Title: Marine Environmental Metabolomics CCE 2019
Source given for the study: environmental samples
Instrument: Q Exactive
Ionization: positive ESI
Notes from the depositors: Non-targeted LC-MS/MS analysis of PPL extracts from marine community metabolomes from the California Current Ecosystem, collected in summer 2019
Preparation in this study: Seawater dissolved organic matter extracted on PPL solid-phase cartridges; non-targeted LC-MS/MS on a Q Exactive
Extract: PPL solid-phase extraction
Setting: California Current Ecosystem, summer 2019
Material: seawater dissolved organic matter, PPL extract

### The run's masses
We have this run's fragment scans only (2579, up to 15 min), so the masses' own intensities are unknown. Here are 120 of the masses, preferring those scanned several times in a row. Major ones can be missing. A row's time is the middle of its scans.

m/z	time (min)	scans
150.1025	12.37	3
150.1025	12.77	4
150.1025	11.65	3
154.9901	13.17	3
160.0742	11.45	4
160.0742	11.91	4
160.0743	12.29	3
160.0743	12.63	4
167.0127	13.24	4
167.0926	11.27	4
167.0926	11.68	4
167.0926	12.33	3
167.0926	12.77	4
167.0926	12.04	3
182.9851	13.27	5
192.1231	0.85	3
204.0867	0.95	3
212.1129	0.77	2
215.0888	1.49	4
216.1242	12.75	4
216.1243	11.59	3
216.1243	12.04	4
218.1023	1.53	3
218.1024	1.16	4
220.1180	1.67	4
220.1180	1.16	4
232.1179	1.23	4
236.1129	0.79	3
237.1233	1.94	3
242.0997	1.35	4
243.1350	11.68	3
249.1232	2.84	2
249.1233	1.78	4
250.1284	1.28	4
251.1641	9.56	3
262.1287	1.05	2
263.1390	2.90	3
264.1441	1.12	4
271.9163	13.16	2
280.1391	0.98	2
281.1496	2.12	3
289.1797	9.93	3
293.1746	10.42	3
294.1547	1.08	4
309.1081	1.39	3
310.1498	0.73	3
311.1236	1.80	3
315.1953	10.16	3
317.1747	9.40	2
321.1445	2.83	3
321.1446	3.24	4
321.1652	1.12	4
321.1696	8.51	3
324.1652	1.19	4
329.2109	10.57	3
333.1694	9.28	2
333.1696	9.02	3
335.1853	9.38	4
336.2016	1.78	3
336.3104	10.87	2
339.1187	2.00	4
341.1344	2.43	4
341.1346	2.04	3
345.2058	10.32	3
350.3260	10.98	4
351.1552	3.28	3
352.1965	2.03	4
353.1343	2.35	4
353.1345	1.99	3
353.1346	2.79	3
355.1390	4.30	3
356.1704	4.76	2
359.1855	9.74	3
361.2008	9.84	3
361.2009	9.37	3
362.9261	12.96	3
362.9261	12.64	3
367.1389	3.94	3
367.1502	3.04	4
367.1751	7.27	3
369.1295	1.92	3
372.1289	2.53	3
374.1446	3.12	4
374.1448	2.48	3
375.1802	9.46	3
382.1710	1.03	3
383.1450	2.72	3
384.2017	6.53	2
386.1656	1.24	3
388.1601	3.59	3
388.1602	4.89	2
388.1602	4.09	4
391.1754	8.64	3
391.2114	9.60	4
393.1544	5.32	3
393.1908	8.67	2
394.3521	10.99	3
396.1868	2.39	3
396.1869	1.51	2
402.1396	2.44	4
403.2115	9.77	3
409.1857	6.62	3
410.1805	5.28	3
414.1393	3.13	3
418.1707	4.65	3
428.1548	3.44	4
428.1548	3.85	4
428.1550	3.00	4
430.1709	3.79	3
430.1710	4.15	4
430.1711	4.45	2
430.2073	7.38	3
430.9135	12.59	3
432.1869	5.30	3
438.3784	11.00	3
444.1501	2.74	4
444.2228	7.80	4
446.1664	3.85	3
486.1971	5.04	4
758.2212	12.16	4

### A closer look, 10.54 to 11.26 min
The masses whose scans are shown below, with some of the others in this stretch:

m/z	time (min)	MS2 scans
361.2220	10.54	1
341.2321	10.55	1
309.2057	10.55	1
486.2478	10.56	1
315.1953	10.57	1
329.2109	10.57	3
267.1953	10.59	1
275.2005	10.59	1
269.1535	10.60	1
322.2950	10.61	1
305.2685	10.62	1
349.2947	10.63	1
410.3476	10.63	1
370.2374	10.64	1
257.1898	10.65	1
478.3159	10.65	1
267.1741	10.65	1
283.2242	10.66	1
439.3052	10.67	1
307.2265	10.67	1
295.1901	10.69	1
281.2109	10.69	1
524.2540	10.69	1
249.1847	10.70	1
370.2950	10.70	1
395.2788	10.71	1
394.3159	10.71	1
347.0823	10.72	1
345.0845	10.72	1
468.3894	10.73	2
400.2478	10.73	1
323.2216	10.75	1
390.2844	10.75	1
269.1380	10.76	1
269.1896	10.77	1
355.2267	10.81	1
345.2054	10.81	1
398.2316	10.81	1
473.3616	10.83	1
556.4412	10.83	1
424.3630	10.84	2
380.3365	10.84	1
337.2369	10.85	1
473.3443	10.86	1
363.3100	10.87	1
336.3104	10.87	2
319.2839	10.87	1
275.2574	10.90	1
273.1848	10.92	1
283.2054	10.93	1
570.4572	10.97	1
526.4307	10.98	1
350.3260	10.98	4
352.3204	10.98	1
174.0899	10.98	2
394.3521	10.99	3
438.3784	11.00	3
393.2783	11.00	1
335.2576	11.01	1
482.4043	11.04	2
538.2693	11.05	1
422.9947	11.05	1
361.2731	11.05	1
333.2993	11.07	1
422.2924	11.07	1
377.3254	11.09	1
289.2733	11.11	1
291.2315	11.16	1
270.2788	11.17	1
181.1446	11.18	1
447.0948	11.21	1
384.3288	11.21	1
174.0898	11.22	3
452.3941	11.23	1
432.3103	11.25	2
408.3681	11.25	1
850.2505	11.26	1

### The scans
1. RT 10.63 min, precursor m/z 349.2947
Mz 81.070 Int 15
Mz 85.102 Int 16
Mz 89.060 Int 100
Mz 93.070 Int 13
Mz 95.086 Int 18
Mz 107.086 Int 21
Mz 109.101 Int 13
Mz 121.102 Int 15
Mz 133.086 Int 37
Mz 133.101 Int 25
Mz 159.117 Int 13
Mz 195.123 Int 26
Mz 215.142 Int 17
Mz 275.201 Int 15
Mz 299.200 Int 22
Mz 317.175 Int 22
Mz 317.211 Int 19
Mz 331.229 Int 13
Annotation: Ion C19H41O5+, likely [M+H]+ of C19H40O5; structure open. A better scan would help confirm this.
Fragment ions:
195.123: C8H19O5+
159.117: C12H15+
133.101: C10H13+
121.102: C9H13+
109.101: C8H13+
107.086: C8H11+
95.086: C7H11+
93.070: C7H9+
85.102: C6H13+
81.070: C6H9+
Structure candidates for C19H40O5 [M+H]+, most likely first:
2-[2-[2-(2-undecoxyethoxy)ethoxy]ethoxy]ethanol, CCCCCCCCCCCOCCOCCOCCOCCO: 0.24
not listed: 0.76

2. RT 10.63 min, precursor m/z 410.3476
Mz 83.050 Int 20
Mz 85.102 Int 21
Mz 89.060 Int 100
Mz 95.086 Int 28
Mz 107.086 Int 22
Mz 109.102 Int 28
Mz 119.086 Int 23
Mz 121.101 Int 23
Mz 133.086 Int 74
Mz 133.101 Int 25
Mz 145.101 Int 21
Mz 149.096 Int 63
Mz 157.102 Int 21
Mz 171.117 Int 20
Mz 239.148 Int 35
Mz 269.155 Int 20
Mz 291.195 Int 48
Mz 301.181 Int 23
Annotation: Tentatively 2-[2-[2-[2-(2-undecoxyethoxy)ethoxy]ethoxy]ethoxy]ethanol, CCCCCCCCCCCOCCOCCOCCOCCOCCO or a related isomer (C21H44O6, [M+NH4]+). A better scan would help confirm this.
Fragment ions:
171.117: C13H15+
149.096: C10H13O+
133.101: C10H13+
121.101: C9H13+
119.086: C9H11+
109.102: C8H13+
107.086: C8H11+
95.086: C7H11+
85.102: C6H13+
83.050: C5H7O+

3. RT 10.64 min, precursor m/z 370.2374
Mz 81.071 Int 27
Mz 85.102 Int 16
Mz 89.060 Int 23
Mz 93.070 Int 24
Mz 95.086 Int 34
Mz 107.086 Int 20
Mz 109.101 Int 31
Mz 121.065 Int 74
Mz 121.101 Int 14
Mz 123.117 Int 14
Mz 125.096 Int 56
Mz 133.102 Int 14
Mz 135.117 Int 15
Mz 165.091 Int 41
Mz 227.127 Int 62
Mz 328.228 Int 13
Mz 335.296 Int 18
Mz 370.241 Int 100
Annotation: Precursor loses C2H2O to 328.228. Low-mass fragments fit 135.117 C10H15+, 133.102 C10H13+, 125.096 C8H13O+, 123.117 C9H15+, 121.101 C9H13+, 121.065 C8H9O+, 109.101 C8H13+, 107.086 C8H11+, 95.086 C7H11+, 93.070 C7H9+, 89.060 C4H9O2+, 85.102 C6H13+, 81.071 C6H9+. Possible markers: 89.060 (polyethylene glycol unit).

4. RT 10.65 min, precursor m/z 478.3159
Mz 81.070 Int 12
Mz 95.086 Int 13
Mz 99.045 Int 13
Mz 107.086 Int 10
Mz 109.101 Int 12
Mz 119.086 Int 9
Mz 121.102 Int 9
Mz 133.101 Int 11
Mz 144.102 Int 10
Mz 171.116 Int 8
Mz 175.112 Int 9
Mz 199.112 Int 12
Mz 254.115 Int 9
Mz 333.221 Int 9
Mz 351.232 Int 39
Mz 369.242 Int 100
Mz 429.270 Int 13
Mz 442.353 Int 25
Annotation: Ion C27H44NO6+, likely [M+NH4]+ of C27H40O6; structure open.
Fragment ions:
369.242: C24H33O3+
351.232: C24H31O2+
333.221: C24H29O+
199.112: C14H15O+
175.112: C12H15O+
171.116: C13H15+
133.101: C10H13+
121.102: C9H13+
119.086: C9H11+
109.101: C8H13+
107.086: C8H11+
99.045: C5H7O2+
95.086: C7H11+
81.070: C6H9+

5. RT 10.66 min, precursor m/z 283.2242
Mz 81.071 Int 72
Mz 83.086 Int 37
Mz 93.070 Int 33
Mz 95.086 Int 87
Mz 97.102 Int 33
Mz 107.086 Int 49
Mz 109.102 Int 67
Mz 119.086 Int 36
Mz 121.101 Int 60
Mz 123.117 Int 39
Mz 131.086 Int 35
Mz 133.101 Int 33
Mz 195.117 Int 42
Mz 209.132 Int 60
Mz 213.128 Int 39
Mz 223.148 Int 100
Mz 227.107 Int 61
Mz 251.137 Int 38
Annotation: Best ion formula, uncertain: C17H31O3+.

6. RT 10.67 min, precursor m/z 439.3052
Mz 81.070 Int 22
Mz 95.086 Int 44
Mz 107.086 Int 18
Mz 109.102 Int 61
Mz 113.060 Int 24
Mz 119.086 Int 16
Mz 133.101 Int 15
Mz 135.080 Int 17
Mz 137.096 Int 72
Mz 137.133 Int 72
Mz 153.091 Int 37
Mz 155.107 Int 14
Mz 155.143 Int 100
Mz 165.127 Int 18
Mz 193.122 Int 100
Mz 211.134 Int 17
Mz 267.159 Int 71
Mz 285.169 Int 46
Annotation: Ion formula C25H43O6+; adduct and structure open.
Fragment ions:
285.169: C15H25O5+
267.159: C15H23O4+
211.134: C12H19O3+
193.122: C12H17O2+
165.127: C11H17O+
155.143: C10H19O+
155.107: C9H15O2+
153.091: C9H13O2+
137.133: C10H17+
137.096: C9H13O+
135.080: C9H11O+
133.101: C10H13+
119.086: C9H11+
113.060: C6H9O2+
109.102: C8H13+
107.086: C8H11+
95.086: C7H11+
81.070: C6H9+

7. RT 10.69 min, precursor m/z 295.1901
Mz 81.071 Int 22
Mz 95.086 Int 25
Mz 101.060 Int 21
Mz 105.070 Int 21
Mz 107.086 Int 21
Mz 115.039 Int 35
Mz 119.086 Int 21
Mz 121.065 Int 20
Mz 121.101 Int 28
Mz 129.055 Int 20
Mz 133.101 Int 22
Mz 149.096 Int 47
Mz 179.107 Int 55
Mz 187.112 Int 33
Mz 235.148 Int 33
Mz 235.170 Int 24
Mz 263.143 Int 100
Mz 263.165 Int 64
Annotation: Ion C17H27O4+, likely [M+H]+ of C17H26O4; structure open.
Fragment ions:
263.165: C16H23O3+ (loss of CH4O)
235.170: C15H23O2+ (loss of C2H4O2)
179.107: C11H15O2+
149.096: C10H13O+
133.101: C10H13+
129.055: C6H9O3+
121.101: C9H13+
121.065: C8H9O+
119.086: C9H11+
115.039: C5H7O3+
107.086: C8H11+
105.070: C8H9+
101.060: C5H9O2+
95.086: C7H11+
81.071: C6H9+

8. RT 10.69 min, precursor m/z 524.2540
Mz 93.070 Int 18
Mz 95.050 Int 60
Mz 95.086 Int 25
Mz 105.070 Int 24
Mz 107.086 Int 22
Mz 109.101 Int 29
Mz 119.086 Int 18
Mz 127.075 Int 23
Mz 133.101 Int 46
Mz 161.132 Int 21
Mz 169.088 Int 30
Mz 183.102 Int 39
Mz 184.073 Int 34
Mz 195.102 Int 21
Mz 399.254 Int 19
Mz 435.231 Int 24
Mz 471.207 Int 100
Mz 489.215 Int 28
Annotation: Low-mass fragments fit 161.132 C12H17+, 133.101 C10H13+, 127.075 C7H11O2+, 119.086 C9H11+, 109.101 C8H13+, 107.086 C8H11+, 105.070 C8H9+, 95.086 C7H11+, 95.050 C6H7O+, 93.070 C7H9+.

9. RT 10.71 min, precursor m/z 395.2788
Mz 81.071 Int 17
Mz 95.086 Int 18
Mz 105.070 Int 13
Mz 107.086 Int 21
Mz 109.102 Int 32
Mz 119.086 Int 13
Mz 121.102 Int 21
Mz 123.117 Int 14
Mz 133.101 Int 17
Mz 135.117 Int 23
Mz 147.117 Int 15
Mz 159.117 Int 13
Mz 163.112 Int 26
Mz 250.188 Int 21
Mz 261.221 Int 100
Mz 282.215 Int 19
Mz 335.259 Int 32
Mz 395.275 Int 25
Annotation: Best ion formula, uncertain: C23H39O5+.
Fragment ions:
335.259: C21H35O3+ (loss of C2H4O2)
261.221: C18H29O+
163.112: C11H15O+
159.117: C12H15+
147.117: C11H15+
135.117: C10H15+
133.101: C10H13+
123.117: C9H15+
121.102: C9H13+
119.086: C9H11+
109.102: C8H13+
107.086: C8H11+
105.070: C8H9+
95.086: C7H11+
81.071: C6H9+

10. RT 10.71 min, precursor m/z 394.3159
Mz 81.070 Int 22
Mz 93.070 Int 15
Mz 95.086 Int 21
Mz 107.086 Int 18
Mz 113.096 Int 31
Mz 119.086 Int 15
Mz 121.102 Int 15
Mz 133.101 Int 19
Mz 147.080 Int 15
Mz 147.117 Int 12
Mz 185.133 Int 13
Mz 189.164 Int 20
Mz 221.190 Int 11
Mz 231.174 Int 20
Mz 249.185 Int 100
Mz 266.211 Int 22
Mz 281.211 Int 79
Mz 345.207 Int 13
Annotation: Ion C20H44NO6+, likely [M+NH4]+ of C20H40O6; structure open. A better scan would help confirm this.
Fragment ions:
281.211: C17H29O3+
189.164: C14H21+
185.133: C14H17+
147.117: C11H15+
147.080: C10H11O+
133.101: C10H13+
121.102: C9H13+
119.086: C9H11+
113.096: C7H13O+
107.086: C8H11+
95.086: C7H11+
93.070: C7H9+
81.070: C6H9+

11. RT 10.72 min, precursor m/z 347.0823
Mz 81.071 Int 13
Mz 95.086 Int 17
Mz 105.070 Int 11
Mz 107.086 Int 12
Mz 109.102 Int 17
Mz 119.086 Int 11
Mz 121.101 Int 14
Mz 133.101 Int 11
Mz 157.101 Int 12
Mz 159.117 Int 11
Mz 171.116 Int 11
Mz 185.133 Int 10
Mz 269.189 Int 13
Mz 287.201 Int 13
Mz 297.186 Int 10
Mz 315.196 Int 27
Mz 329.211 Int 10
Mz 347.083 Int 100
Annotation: Low-mass fragments fit 133.101 C10H13+, 121.101 C9H13+, 119.086 C9H11+, 109.102 C8H13+, 107.086 C8H11+, 105.070 C8H9+, 95.086 C7H11+, 81.071 C6H9+.

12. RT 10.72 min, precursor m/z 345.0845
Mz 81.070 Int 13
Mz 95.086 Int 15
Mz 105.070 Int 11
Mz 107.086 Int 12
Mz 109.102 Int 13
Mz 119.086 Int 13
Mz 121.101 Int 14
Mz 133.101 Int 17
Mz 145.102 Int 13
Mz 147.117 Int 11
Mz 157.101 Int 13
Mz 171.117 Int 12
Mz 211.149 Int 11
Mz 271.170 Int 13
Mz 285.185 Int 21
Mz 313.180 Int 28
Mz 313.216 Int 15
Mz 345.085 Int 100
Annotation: Low-mass fragments fit 133.101 C10H13+, 121.101 C9H13+, 119.086 C9H11+, 109.102 C8H13+, 107.086 C8H11+, 105.070 C8H9+, 95.086 C7H11+, 81.070 C6H9+.

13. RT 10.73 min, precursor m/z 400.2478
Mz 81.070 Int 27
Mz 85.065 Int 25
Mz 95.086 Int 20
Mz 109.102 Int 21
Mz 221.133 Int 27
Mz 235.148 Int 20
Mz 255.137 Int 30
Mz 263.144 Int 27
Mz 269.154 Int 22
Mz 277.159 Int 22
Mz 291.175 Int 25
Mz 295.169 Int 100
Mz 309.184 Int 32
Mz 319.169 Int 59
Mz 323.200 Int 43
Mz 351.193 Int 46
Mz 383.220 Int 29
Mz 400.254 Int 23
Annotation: Best ion formula, uncertain: C24H34NO4+.
Fragment ions:
400.254: C24H34NO4+ (precursor)
319.169: C22H23O2+
291.175: C21H23O+
269.154: C18H21O2+
235.148: C18H19+
221.133: C17H17+
109.102: C8H13+
95.086: C7H11+
85.065: C5H9O+
81.070: C6H9+

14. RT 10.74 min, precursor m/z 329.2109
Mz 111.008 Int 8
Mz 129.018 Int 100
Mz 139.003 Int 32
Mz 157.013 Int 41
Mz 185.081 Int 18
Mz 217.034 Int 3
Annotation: Ion formula C21H29O3+; adduct and structure open. A better scan would help confirm this. Some main peaks are unassigned, so the spectrum may be mixed.

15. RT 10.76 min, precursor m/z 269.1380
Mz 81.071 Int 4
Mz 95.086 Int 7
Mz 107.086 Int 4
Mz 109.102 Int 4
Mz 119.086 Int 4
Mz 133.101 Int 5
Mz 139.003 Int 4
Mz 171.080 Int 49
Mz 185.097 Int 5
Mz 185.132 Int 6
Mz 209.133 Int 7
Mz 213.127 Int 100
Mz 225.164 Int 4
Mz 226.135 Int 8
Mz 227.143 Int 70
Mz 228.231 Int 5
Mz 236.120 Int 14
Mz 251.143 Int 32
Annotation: Best ion formula, uncertain: C14H21O5+. Another ion of the same compound would help confirm this.

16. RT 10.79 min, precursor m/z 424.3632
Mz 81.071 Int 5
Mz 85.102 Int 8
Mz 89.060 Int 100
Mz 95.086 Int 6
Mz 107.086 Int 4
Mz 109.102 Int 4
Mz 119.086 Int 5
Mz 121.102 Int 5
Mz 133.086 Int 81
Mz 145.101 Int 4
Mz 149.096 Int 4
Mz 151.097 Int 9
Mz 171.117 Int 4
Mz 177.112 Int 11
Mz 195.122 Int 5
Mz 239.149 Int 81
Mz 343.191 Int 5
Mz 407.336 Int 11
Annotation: Likely Laureth-5, CCCCCCCCCCCCOCCOCCOCCOCCOCCO or a close isomer (C22H46O6, [M+NH4]+).
Fragment ions:
239.149: C10H23O6+
195.122: C8H19O5+
171.117: C13H15+
151.097: C6H15O4+
121.102: C9H13+
119.086: C9H11+
107.086: C8H11+
95.086: C7H11+
85.102: C6H13+
81.071: C6H9+

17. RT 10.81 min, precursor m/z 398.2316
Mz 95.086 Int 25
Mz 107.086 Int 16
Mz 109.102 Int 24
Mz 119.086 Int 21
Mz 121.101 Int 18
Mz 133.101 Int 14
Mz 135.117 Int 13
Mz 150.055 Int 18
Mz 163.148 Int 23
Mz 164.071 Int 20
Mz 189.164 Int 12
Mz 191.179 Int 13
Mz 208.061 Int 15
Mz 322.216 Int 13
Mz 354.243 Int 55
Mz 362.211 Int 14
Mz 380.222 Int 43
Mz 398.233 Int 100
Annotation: Ion formula C24H32NO4+; adduct and structure open.
Fragment ions:
398.233: C24H32NO4+ (precursor)
380.222: C24H30NO3+ (loss of H2O)
362.211: C24H28NO2+ (loss of 2 H2O)
354.243: C23H32NO2+ (loss of CO2)
322.216: C22H28NO+ (loss of C2H4O3)
208.061: C10H10NO4+
191.179: C14H23+
189.164: C14H21+
164.071: C9H10NO2+
163.148: C12H19+
150.055: C8H8NO2+
135.117: C10H15+
133.101: C10H13+
121.101: C9H13+
119.086: C9H11+
109.102: C8H13+
107.086: C8H11+
95.086: C7H11+

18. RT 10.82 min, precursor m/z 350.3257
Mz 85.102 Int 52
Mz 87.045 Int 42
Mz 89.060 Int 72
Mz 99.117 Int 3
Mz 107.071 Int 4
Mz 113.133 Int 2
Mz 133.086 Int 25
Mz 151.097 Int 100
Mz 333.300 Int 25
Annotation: Tentatively 2-[2-(2-tridecoxyethoxy)ethoxy]ethanol, CCCCCCCCCCCCCOCCOCCOCCO or a related isomer (C19H40O4, [M+NH4]+).
Fragment ions:
333.300: C19H41O4+ (loss of NH3)
151.097: C6H15O4+
107.071: C4H11O3+
87.045: C4H7O2+
85.102: C6H13+

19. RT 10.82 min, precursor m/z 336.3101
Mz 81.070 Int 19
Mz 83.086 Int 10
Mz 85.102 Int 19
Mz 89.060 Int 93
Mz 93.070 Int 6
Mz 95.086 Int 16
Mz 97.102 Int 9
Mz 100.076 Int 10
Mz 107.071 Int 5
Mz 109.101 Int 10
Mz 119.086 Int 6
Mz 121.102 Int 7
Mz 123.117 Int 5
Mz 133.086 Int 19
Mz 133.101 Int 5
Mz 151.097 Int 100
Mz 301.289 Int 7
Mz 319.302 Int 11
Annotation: Tentatively Triethylene Glycol Monododecyl Ether, CCCCCCCCCCCCOCCOCCOCCO or a related isomer (C18H38O4, [M+NH4]+).
Fragment ions:
151.097: C6H15O4+
133.101: C10H13+
123.117: C9H15+
121.102: C9H13+
119.086: C9H11+
109.101: C8H13+
107.071: C4H11O3+
97.102: C7H13+
95.086: C7H11+
93.070: C7H9+
85.102: C6H13+
83.086: C6H11+
81.070: C6H9+

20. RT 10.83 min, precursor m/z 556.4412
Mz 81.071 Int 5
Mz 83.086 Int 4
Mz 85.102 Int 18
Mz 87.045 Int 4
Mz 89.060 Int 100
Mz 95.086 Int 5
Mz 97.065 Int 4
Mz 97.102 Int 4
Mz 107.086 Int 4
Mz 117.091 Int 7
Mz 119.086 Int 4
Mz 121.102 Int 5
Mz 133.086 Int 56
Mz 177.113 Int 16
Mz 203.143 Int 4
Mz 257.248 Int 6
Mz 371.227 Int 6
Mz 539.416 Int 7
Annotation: Tentatively Octaethylene glycol monododecyl ether, CCCCCCCCCCCCOCCOCCOCCOCCOCCOCCOCCOCCO or a related isomer (C28H58O9, [M+NH4]+).
Fragment ions:
539.416: C28H59O9+ (loss of NH3)
257.248: C16H33O2+
177.113: C8H17O4+
133.086: C6H13O3+
121.102: C9H13+
119.086: C9H11+
117.091: C6H13O2+
95.086: C7H11+
89.060: C4H9O2+
87.045: C4H7O2+
85.102: C6H13+
83.086: C6H11+
81.071: C6H9+
Structure candidates for C28H58O9 [M+NH4]+, most likely first:
Octaethylene glycol monododecyl ether, CCCCCCCCCCCCOCCOCCOCCOCCOCCOCCOCCOCCO: 0.34
not listed: 0.66

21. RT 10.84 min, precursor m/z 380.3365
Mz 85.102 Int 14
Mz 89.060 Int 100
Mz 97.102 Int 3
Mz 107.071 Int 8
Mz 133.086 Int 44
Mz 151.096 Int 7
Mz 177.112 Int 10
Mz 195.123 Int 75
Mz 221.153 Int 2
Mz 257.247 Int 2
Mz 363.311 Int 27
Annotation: Likely 3,6,9,12-Tetraoxatetracosan-1-ol, CCCCCCCCCCCCOCCOCCOCCOCCO or a close isomer (C20H42O5, [M+NH4]+).
Fragment ions:
363.311: C20H43O5+ (loss of NH3)
195.123: C8H19O5+
151.096: C6H15O4+
107.071: C4H11O3+
85.102: C6H13+

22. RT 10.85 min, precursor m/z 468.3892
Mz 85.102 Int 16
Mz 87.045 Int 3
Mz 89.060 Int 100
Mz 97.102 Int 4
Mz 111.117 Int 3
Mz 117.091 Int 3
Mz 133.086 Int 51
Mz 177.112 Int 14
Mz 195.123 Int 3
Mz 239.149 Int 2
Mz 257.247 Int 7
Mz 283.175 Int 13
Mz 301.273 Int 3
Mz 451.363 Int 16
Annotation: Ion C24H54NO7+, likely [M+NH4]+ of C24H50O7; structure open.
Fragment ions:
451.363: C24H51O7+ (loss of NH3)
283.175: C12H27O7+
257.247: C16H33O2+
85.102: C6H13+
Structure candidates for C24H50O7 [M+NH4]+, most likely first:
Hexaethylene glycol monododecyl ether, CCCCCCCCCCCCOCCOCCOCCOCCOCCOCCO: 0.38
CCCCCCCCCCC(C)OCCOCCOCCOCCOCCOCCO (in silico): 0.05
not listed: 0.57

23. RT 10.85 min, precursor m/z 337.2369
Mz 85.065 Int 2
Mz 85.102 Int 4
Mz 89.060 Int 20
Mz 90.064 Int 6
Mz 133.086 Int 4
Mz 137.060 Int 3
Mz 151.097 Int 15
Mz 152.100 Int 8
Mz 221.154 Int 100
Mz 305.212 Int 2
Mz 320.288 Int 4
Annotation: Ion C20H33O4+, likely [M+H]+ of C20H32O4; structure open.
Fragment ions:
221.154: C14H21O2+
151.097: C6H15O4+
85.102: C6H13+

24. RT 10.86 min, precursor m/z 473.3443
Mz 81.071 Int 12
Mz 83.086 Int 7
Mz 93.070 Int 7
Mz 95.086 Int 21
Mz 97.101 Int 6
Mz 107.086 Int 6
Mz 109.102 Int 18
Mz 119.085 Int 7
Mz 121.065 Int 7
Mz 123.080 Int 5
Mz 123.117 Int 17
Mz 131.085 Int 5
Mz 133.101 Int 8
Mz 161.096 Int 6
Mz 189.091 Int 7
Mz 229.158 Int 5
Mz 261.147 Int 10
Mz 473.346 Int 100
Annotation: Ion C24H50NaO7+, likely [M+Na]+ of C24H50O7; structure open. Another ion of the same compound would help confirm this.
Fragment ions:
473.346: C24H50NaO7+ (precursor)
161.096: C11H13O+
133.101: C10H13+
131.085: C10H11+
123.117: C9H15+
123.080: C8H11O+
121.065: C8H9O+
119.085: C9H11+
109.102: C8H13+
107.086: C8H11+
97.101: C7H13+
95.086: C7H11+
93.070: C7H9+
83.086: C6H11+
81.071: C6H9+

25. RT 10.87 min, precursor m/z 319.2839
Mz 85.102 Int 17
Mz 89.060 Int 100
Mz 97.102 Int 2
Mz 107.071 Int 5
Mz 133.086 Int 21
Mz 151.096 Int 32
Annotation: Comes out with scan 19, and the two masses fit one molecule, C18H38O4, as [M+NH4]+ there and [M+H]+ here. Triethylene Glycol Monododecyl Ether, C18H38O4, [M+H]+, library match (level 2). SMILES CCCCCCCCCCCCOCCOCCOCCO Branching and double-bond position are not determined by this spectrum.
Fragment ions:
151.096: C6H15O4+
107.071: C4H11O3+
97.102: C7H13+
85.102: C6H13+

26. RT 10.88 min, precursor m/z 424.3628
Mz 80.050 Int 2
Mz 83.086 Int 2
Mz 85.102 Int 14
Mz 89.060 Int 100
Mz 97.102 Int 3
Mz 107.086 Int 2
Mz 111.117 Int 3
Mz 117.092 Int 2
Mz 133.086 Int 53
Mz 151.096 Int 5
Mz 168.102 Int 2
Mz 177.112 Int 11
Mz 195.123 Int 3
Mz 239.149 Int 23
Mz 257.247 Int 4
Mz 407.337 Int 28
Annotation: Likely Laureth-5, CCCCCCCCCCCCOCCOCCOCCOCCOCCO or a close isomer (C22H46O6, [M+NH4]+). Likely class: Organooxygen compounds.
Fragment ions:
407.337: C22H47O6+ (loss of NH3)
239.149: C10H23O6+
151.096: C6H15O4+
85.102: C6H13+

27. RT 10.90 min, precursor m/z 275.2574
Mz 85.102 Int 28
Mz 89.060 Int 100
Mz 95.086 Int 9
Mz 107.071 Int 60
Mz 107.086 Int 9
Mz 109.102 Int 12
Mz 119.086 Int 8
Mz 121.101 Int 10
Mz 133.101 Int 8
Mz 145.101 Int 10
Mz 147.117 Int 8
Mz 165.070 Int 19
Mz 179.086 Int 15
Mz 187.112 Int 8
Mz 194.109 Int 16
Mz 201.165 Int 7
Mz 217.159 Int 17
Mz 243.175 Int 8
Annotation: Tentatively 2-(2-dodecoxyethoxy)ethanol, CCCCCCCCCCCCOCCOCCO or a related isomer (C16H34O3, [M+H]+).
Fragment ions:
121.101: C9H13+
109.102: C8H13+
107.086: C8H11+
107.071: C4H11O3+
95.086: C7H11+
85.102: C6H13+

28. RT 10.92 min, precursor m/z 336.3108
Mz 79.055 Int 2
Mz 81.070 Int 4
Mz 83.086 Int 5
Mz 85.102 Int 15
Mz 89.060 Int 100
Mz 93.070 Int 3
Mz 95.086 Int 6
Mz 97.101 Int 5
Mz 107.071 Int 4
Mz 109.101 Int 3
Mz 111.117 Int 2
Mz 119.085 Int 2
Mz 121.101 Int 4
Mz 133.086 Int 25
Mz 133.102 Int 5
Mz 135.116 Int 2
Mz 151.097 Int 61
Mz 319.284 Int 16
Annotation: Elutes with scan 25, and together they fit one molecule, C18H38O4, as [M+H]+ there and [M+NH4]+ here. Likely Triethylene Glycol Monododecyl Ether, CCCCCCCCCCCCOCCOCCOCCO or a close isomer (C18H38O4, [M+NH4]+). Likely class: Organooxygen compounds.
Fragment ions:
151.097: C6H15O4+
133.102: C10H13+
121.101: C9H13+
107.071: C4H11O3+
97.101: C7H13+
95.086: C7H11+
85.102: C6H13+
83.086: C6H11+

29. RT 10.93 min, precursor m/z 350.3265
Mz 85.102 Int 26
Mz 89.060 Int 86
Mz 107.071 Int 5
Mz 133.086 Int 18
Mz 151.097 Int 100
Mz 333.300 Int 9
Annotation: Tentatively 2-[2-(2-tridecoxyethoxy)ethoxy]ethanol, CCCCCCCCCCCCCOCCOCCOCCO or a related isomer (C19H40O4, [M+NH4]+).
Fragment ions:
333.300: C19H41O4+ (loss of NH3)
151.097: C6H15O4+
107.071: C4H11O3+
85.102: C6H13+

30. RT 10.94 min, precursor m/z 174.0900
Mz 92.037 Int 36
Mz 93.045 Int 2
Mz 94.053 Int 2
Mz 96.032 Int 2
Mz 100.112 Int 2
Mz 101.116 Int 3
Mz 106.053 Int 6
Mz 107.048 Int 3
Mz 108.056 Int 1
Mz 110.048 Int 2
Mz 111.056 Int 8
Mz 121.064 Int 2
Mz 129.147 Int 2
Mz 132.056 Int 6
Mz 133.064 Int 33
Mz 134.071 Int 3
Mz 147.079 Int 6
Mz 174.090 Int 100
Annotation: Precursor loses HCN to 147.079. Low-mass fragments fit 134.071 C7H8N3+, 132.056 C7H6N3+.

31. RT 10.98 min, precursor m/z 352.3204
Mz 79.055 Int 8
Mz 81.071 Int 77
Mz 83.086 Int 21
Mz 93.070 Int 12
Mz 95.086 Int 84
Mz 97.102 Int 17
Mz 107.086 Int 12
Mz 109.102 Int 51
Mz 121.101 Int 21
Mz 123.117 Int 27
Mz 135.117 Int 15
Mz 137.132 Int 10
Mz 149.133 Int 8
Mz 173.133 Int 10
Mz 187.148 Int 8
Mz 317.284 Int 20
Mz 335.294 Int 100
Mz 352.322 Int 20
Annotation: Tentatively the lipid FA 22:3 (C22H38O2, [M+NH4]+).
Fragment ions:
352.322: C22H42NO2+ (precursor)
335.294: C22H39O2+ (loss of NH3)
317.284: C22H37O+ (loss of H2O + NH3)
187.148: C14H19+
173.133: C13H17+
149.133: C11H17+
137.132: C10H17+
135.117: C10H15+
123.117: C9H15+
121.101: C9H13+
109.102: C8H13+
107.086: C8H11+
97.102: C7H13+
95.086: C7H11+
93.070: C7H9+
83.086: C6H11+
81.071: C6H9+
79.055: C6H7+

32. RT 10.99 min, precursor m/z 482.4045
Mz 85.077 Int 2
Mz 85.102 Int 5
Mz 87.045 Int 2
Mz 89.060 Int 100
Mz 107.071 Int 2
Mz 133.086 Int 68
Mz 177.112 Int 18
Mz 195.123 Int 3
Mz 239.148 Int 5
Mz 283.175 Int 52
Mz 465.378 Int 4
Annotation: Ion C25H56NO7+, likely [M+NH4]+ of C25H52O7; structure open. Likely class: Organooxygen compounds.
Fragment ions:
283.175: C12H27O7+
85.102: C6H13+
Structure candidates for C25H52O7 [M+NH4]+, most likely first:
CCCCCCCCCCCCCOCCOCCOCCOCCOCCOCCO: 0.27
CCCCCCCCCCCC(C)OCCOCCOCCOCCOCCOCCO (in silico): 0.08
not listed: 0.65

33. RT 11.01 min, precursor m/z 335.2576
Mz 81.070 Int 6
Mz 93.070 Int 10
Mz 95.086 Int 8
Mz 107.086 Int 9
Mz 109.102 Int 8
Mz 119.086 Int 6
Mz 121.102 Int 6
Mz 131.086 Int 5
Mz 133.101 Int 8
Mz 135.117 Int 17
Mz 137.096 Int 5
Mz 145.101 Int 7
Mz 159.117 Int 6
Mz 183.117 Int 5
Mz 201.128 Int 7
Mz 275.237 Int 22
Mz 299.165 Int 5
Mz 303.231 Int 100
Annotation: Ion C21H35O3+, likely [M+H]+ of C21H34O3; structure open.
Fragment ions:
303.231: C20H31O2+ (loss of CH4O)
275.237: C19H31O+ (loss of C2H4O2)
183.117: C14H15+
159.117: C12H15+
137.096: C9H13O+
135.117: C10H15+
133.101: C10H13+
131.086: C10H11+
121.102: C9H13+
119.086: C9H11+
109.102: C8H13+
107.086: C8H11+
95.086: C7H11+
93.070: C7H9+
81.070: C6H9+

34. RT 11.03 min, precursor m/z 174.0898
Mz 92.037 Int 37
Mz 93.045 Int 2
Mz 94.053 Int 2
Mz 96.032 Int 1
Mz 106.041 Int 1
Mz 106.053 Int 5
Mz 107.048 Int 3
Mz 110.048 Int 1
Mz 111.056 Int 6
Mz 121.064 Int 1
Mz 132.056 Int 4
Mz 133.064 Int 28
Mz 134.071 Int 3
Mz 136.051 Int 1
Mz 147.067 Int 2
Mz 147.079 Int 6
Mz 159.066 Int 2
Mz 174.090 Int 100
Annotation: Precursor loses HCN to 147.079. Low-mass fragments fit 134.071 C7H8N3+, 132.056 C7H6N3+.

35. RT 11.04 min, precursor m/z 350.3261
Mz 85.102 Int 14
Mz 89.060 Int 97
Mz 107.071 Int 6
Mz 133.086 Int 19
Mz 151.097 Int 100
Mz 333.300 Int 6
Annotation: Tentatively 2-[2-(2-tridecoxyethoxy)ethoxy]ethanol, CCCCCCCCCCCCCOCCOCCOCCO or a related isomer (C19H40O4, [M+NH4]+).
Fragment ions:
333.300: C19H41O4+ (loss of NH3)
151.097: C6H15O4+
107.071: C4H11O3+
85.102: C6H13+

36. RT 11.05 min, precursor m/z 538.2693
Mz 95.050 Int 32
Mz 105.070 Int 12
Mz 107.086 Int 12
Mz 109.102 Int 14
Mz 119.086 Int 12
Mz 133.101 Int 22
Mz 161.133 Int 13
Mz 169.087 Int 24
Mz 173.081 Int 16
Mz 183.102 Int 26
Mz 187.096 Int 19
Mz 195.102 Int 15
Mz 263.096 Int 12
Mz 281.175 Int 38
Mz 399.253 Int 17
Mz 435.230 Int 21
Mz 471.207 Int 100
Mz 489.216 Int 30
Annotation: Low-mass fragments fit 161.133 C12H17+, 133.101 C10H13+, 119.086 C9H11+, 109.102 C8H13+, 107.086 C8H11+, 105.070 C8H9+, 95.050 C6H7O+.

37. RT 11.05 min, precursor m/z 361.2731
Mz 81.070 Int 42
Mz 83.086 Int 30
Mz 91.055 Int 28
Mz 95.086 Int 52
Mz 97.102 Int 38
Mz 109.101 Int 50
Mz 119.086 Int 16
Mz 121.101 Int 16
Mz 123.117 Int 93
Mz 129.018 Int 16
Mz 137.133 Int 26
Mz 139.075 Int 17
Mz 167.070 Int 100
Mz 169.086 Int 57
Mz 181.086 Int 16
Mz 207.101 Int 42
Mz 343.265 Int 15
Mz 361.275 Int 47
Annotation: Ion formula C23H37O3+; adduct and structure open.
Fragment ions:
361.275: C23H37O3+ (precursor)
343.265: C23H35O2+ (loss of H2O)
181.086: C10H13O3+
169.086: C9H13O3+
167.070: C9H11O3+
139.075: C8H11O2+
137.133: C10H17+
123.117: C9H15+
121.101: C9H13+
119.086: C9H11+
109.101: C8H13+
97.102: C7H13+
95.086: C7H11+
91.055: C7H7+
83.086: C6H11+
81.070: C6H9+

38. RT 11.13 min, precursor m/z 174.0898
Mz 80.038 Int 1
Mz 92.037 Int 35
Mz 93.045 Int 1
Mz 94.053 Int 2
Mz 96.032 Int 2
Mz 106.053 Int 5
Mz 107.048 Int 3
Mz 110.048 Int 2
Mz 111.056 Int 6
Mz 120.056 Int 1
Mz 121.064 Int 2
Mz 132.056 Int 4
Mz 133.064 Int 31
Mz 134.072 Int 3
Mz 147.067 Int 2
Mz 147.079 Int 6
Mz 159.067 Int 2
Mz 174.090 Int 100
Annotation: Precursor loses HCN to 147.079. Low-mass fragments fit 134.072 C7H8N3+, 132.056 C7H6N3+.

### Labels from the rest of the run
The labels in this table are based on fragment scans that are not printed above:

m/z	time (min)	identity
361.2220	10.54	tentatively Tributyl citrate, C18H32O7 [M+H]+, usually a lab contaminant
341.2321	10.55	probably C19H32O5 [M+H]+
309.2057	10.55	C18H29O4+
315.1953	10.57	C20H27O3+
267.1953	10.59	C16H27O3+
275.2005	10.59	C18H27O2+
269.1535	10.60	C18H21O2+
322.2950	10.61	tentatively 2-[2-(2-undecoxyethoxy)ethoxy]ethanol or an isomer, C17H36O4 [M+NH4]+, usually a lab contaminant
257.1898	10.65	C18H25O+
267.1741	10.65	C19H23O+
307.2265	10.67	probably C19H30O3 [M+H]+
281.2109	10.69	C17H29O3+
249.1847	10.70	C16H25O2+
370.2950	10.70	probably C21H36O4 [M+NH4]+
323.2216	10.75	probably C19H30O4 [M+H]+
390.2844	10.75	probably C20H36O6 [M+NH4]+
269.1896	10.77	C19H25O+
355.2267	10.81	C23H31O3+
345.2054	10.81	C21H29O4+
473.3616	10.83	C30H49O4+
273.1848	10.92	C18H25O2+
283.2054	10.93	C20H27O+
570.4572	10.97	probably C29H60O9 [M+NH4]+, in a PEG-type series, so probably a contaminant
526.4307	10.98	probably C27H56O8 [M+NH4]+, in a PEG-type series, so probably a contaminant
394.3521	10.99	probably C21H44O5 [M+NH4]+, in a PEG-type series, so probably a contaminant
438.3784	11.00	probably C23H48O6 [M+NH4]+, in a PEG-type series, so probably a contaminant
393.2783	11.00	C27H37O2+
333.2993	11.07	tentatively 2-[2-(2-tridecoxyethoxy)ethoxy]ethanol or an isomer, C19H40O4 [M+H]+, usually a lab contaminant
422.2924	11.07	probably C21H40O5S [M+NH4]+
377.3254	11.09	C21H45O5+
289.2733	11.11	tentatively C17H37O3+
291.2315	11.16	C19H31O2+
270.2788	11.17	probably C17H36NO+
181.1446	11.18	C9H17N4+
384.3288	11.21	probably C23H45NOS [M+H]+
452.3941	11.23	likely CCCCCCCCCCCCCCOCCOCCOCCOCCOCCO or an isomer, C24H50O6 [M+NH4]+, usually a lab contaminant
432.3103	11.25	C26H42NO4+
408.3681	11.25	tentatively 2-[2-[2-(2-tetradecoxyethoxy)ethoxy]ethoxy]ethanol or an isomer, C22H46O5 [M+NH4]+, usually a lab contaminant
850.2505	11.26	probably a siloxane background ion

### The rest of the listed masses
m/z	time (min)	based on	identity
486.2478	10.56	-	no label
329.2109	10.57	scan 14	probably C21H29O3+ (the spectrum may be mixed)
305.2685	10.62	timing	probably [M+H]+ of the molecule that gives 322.2950 (tentatively 2-[2-(2-undecoxyethoxy)ethoxy]ethanol or an isomer), usually a lab contaminant
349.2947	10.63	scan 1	probably C19H40O5 [M+H]+
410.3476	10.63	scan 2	tentatively 2-[2-[2-[2-(2-undecoxyethoxy)ethoxy]ethoxy]ethoxy]ethanol or an isomer, C21H44O6 [M+NH4]+, usually a lab contaminant
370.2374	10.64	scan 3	no label
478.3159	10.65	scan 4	probably C27H40O6 [M+NH4]+
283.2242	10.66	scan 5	tentatively C17H31O3+
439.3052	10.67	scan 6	C25H43O6+
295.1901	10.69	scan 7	probably C17H26O4 [M+H]+
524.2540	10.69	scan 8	no label
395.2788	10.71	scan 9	tentatively C23H39O5+
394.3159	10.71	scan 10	probably C20H40O6 [M+NH4]+
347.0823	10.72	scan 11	no label
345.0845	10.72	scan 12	no label
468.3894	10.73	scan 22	probably C24H50O7 [M+NH4]+
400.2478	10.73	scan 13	tentatively C24H34NO4+
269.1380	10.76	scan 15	tentatively C14H21O5+
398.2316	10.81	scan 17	C24H32NO4+
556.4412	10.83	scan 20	tentatively Octaethylene glycol monododecyl ether or an isomer, C28H58O9 [M+NH4]+, usually a lab contaminant
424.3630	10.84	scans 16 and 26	likely Laureth-5 or an isomer, C22H46O6 [M+NH4]+, usually a lab contaminant
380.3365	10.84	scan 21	likely 3,6,9,12-Tetraoxatetracosan-1-ol or an isomer, C20H42O5 [M+NH4]+, usually a lab contaminant
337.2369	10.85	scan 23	probably C20H32O4 [M+H]+
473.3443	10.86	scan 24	probably C24H50O7 [M+Na]+
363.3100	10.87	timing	probably [M+H]+ of the molecule that gives 380.3365 (likely 3,6,9,12-Tetraoxatetracosan-1-ol or an isomer), usually a lab contaminant
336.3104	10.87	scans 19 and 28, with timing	probably [M+NH4]+ of the molecule that gives 319.2839 (putatively Triethylene Glycol Monododecyl Ether or an isomer), usually a lab contaminant
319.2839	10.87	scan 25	putatively Triethylene Glycol Monododecyl Ether or an isomer, C18H38O4 [M+H]+, usually a lab contaminant
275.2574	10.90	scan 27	tentatively 2-(2-dodecoxyethoxy)ethanol or an isomer, C16H34O3 [M+H]+, usually a lab contaminant
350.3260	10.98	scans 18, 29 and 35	tentatively 2-[2-(2-tridecoxyethoxy)ethoxy]ethanol or an isomer, C19H40O4 [M+NH4]+, usually a lab contaminant
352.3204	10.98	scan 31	tentatively FA 22:3, C22H38O2 [M+NH4]+
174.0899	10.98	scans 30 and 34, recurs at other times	no label (perhaps background, or a peak's tail)
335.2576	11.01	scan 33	probably C21H34O3 [M+H]+
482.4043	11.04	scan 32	probably C25H52O7 [M+NH4]+, in a PEG-type series, so probably a contaminant
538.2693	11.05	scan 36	no label
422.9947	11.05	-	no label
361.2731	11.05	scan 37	C23H37O3+
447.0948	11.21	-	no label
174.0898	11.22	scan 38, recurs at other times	no label (perhaps background, or a peak's tail)

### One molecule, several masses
- At 10.61 min, 2 masses probably come from one molecule, tentatively 2-[2-(2-undecoxyethoxy)ethoxy]ethanol or an isomer (C17H36O4), usually a lab contaminant: 322.2950 [M+NH4]+ and 305.2685 [M+H]+.
- At 10.84 min, 2 masses probably come from one molecule, likely 3,6,9,12-Tetraoxatetracosan-1-ol or an isomer (C20H42O5), usually a lab contaminant: 380.3365 [M+NH4]+ and 363.3100 [M+H]+.
- At 10.87 min, 2 masses probably come from one molecule, putatively Triethylene Glycol Monododecyl Ether or an isomer (C18H38O4), usually a lab contaminant: 319.2839 [M+H]+ and 336.3104 [M+NH4]+.